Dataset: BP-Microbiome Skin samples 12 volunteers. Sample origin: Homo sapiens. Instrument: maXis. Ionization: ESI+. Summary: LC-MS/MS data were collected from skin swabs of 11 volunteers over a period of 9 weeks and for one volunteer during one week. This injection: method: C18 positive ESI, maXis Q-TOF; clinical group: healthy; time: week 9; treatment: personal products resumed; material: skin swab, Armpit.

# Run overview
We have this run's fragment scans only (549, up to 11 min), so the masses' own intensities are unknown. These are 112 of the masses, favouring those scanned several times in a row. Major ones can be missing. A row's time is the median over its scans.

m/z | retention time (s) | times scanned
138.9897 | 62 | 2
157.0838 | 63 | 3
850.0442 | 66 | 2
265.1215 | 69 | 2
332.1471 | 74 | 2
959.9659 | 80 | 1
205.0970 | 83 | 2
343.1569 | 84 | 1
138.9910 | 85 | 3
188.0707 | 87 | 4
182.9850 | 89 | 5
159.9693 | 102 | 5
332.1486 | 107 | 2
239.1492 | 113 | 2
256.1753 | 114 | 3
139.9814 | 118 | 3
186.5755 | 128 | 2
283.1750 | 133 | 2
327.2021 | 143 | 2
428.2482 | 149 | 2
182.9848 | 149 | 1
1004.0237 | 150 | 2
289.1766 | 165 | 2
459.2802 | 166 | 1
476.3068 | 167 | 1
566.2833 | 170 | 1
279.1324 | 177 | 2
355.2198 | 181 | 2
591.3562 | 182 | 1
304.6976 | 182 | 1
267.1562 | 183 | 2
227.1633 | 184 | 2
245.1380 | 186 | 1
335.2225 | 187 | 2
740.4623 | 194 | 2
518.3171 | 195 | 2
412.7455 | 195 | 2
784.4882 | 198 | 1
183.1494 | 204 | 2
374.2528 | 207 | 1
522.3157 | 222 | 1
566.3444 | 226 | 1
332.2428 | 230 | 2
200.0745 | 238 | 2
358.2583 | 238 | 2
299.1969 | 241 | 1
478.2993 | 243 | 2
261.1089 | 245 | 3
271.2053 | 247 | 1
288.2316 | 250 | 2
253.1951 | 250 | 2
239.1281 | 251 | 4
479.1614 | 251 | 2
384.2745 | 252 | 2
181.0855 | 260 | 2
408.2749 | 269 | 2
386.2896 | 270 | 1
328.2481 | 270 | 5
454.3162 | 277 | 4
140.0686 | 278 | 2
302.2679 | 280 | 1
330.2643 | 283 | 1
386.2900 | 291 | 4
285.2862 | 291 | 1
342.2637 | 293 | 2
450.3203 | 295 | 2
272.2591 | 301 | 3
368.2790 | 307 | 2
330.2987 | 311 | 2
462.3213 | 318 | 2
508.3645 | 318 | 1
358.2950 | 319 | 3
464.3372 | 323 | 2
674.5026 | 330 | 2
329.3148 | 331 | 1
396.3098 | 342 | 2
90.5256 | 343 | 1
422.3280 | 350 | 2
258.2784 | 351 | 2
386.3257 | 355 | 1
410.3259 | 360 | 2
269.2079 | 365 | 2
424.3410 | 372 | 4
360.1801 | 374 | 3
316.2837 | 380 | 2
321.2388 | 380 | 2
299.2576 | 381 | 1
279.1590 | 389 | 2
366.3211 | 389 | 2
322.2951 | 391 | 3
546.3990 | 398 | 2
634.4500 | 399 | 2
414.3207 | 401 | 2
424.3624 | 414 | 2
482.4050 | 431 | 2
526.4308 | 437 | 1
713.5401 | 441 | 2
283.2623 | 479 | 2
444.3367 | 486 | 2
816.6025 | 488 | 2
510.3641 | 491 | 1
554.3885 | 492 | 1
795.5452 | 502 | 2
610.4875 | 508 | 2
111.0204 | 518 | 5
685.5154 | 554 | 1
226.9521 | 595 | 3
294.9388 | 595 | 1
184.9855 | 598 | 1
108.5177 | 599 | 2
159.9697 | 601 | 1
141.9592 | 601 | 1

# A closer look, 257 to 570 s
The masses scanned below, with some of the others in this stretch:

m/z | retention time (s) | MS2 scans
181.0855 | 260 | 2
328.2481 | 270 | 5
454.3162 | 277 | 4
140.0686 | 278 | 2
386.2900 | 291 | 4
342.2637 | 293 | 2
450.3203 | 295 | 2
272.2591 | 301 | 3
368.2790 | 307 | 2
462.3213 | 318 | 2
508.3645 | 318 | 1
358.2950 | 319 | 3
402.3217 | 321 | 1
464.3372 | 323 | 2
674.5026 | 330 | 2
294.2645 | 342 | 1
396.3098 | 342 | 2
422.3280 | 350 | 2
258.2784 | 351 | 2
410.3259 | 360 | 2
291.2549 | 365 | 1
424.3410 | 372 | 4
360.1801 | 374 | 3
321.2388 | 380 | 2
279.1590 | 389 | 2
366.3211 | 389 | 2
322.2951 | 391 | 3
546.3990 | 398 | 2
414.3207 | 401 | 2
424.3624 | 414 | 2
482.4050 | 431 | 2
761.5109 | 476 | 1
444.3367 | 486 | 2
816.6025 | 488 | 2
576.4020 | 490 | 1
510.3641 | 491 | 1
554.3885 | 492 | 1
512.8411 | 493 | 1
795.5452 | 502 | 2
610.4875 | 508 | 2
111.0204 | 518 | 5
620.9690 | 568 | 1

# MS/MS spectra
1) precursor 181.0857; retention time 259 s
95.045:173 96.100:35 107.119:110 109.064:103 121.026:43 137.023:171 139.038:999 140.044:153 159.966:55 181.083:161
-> C10H13O3+; most likely C10H12O3 as [M+H]+. No structure assigned. This scan alone may not settle the call. Confidence 0.92.
Peak assignments: 139.038 C7H7O3+; 137.023 C7H5O3+; 109.064 C7H9O+
Structure candidates for C10H12O3 [M+H]+, most likely first: Propylparaben, CCCOC(=O)c1ccc(O)cc1 33%; Isopropylparaben, CC(C)OC(=O)c1ccc(O)cc1 24%; 4-Propoxybenzoic acid, CCCOc1ccc(C(=O)O)cc1 5%; 4-Isopropoxybenzoic acid, CC(C)Oc1ccc(C(=O)O)cc1 4%; none of these 34%

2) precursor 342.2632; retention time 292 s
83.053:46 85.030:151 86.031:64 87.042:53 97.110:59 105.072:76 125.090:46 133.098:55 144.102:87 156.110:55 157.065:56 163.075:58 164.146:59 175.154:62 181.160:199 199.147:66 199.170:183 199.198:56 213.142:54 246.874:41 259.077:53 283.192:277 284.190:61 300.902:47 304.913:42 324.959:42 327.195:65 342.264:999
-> CAR 12:1, C19H35NO4, [M+H]+; acylcarnitine by its class-specific fragments. The chain is known only by its carbons and double bonds.
Peak assignments: 342.264 C19H36NO4+ (precursor); 283.192 C16H27O4+; 199.170 C12H23O2+; 181.160 C12H21O+; 163.075 C10H11O2+; 157.065 C11H9O+; 144.102 C7H14NO2+; 85.030 C4H5O2+

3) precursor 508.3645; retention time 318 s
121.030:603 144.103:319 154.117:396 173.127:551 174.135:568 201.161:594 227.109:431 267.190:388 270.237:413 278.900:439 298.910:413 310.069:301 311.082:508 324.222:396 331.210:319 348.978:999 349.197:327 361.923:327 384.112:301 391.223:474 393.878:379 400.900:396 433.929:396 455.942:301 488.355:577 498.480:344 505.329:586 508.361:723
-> Losses from the precursor: HF to 488.355. Small ions: 144.103 C7H14NO2+. No confident formula. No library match.

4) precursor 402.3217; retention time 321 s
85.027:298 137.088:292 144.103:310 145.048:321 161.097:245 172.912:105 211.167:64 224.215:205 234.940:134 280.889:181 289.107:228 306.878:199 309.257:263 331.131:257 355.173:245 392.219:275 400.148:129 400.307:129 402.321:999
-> CAR 15:0;O, C22H43NO5, [M+H]+; acylcarnitine by its class-specific fragments. Only the carbons, unsaturation and extra oxygens of the chain are known.
Peak assignments: 402.321 C22H44NO5+ (precursor); 211.167 C13H23O2+; 161.097 C11H13O+; 145.048 C6H9O4+; 144.103 C7H14NO2+

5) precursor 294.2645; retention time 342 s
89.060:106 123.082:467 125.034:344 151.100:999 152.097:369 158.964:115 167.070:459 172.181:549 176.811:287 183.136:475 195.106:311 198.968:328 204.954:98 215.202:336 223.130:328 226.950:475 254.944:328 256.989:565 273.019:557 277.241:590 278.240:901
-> Small ions: 172.181 C9H22N3+, 89.060 C4H9O2+. No confident formula. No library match.

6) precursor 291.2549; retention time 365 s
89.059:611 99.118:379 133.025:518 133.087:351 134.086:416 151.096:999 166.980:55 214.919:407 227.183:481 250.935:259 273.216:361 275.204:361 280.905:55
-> Small ions: 99.118 C7H15+, 89.059 C4H9O2+. No confident formula. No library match.

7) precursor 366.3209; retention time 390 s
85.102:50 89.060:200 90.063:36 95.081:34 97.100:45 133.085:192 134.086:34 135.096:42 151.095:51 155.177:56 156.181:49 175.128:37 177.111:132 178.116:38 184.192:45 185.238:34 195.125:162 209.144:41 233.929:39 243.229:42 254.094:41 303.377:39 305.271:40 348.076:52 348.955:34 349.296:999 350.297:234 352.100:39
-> C19H44NO5+; most likely C19H40O5 as [M+NH4]+. No structure assigned. Confidence 0.90.
Peak assignments: 349.296 C19H41O5+; 305.271 C17H37O4+; 97.100 C7H13+; 85.102 C6H13+
Structure candidates for C19H40O5 [M+NH4]+, most likely first: 2-[2-[2-(2-undecoxyethoxy)ethoxy]ethoxy]ethanol, CCCCCCCCCCCOCCOCCOCCOCCO 16%; 2-[2-[2-[2-(9-methyldecoxy)ethoxy]ethoxy]ethoxy]ethanol, CC(C)CCCCCCCCOCCOCCOCCOCCO 6%; 2-[2-[2-[2-(8-methyldecoxy)ethoxy]ethoxy]ethoxy]ethanol, CCC(C)CCCCCCCOCCOCCOCCOCCO 4%; none of these 74%

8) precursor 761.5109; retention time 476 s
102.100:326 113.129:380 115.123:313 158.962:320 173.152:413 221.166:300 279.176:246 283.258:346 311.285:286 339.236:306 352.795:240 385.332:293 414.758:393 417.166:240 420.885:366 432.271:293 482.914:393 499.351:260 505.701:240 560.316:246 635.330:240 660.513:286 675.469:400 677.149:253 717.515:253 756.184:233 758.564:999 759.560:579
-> Losses from the precursor: CO2 to 717.515. Small ions: 115.123 C6H15N2+. No confident formula. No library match.

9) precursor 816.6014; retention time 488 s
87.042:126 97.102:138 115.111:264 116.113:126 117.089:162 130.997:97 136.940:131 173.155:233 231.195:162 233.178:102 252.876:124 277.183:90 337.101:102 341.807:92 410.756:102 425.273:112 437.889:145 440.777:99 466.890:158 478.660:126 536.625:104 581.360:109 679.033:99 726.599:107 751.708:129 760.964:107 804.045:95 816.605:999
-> Small ions: 173.155 C10H21O2+, 97.102 C7H13+. No confident formula. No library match.

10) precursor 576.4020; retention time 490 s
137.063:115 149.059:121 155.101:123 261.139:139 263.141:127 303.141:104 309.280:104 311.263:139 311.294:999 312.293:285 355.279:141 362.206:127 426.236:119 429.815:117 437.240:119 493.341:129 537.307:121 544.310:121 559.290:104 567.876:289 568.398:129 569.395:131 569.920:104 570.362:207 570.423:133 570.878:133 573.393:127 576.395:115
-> Formula candidates: C30H59NO7P+, score 0.18. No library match.

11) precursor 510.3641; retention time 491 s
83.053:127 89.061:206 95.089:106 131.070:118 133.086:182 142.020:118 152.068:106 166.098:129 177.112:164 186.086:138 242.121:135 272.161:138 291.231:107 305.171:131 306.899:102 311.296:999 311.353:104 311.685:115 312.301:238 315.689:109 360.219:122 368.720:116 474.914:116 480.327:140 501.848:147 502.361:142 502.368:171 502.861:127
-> Best ion formula, uncertain: C25H52NO9+. This spectrum alone may not be enough to confirm it.

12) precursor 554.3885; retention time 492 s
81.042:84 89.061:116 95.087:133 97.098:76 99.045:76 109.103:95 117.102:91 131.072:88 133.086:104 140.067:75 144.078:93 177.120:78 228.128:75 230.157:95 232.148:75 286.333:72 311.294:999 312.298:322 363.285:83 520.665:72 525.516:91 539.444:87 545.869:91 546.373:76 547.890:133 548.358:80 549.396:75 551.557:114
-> Small ions: 117.102 C5H13N2O+, 95.087 C7H11+, 89.061 C4H9O2+. No confident formula. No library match.

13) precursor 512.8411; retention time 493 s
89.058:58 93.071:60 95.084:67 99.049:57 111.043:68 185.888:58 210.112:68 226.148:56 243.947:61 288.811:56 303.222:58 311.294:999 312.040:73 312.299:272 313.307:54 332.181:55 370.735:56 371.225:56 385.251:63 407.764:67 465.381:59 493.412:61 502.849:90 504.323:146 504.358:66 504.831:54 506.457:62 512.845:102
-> Small ions: 93.071 C7H9+, 89.058 C4H9O2+. No confident formula. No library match.

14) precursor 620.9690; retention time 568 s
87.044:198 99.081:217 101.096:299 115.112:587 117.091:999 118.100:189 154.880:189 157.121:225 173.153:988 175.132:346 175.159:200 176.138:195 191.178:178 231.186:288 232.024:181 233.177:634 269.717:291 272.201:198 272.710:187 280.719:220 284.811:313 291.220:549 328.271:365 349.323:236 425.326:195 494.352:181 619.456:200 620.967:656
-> Small ions: 87.044 C4H7O2+. No confident formula. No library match.

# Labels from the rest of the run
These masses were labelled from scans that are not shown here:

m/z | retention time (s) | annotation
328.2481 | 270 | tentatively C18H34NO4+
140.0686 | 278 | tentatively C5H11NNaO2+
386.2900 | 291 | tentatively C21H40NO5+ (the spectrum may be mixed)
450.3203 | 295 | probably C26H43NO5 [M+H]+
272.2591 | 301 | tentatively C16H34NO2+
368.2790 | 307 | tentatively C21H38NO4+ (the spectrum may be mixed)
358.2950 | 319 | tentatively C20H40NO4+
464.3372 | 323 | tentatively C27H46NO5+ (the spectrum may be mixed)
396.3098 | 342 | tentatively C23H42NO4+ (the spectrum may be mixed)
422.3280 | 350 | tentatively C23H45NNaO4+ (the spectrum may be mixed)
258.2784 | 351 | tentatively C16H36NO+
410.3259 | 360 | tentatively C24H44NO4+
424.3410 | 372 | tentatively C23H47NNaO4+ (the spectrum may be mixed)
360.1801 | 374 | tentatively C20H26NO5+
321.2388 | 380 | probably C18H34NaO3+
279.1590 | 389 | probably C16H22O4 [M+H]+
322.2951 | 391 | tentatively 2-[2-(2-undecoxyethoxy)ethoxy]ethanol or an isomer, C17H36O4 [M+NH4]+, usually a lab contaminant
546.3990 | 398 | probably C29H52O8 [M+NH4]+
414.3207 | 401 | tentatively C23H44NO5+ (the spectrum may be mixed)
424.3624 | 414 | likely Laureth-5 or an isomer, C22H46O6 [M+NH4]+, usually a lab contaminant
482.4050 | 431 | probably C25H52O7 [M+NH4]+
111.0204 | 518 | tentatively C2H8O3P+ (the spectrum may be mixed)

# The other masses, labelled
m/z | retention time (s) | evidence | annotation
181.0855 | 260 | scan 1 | probably C10H12O3 [M+H]+
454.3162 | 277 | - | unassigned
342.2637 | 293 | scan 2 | CAR 12:1, C19H35NO4 [M+H]+
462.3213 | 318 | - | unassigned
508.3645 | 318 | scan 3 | unassigned
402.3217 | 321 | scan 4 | CAR 15:0;O, C22H43NO5 [M+H]+
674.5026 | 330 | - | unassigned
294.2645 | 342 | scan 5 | unassigned
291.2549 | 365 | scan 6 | unassigned
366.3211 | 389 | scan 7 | probably C19H40O5 [M+NH4]+
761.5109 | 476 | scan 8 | unassigned
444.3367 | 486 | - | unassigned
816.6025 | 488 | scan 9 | unassigned
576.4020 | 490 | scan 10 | unassigned
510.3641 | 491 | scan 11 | tentatively C25H52NO9+
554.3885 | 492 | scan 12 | unassigned
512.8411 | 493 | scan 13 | unassigned
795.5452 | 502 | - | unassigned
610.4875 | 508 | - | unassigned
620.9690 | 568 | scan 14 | unassigned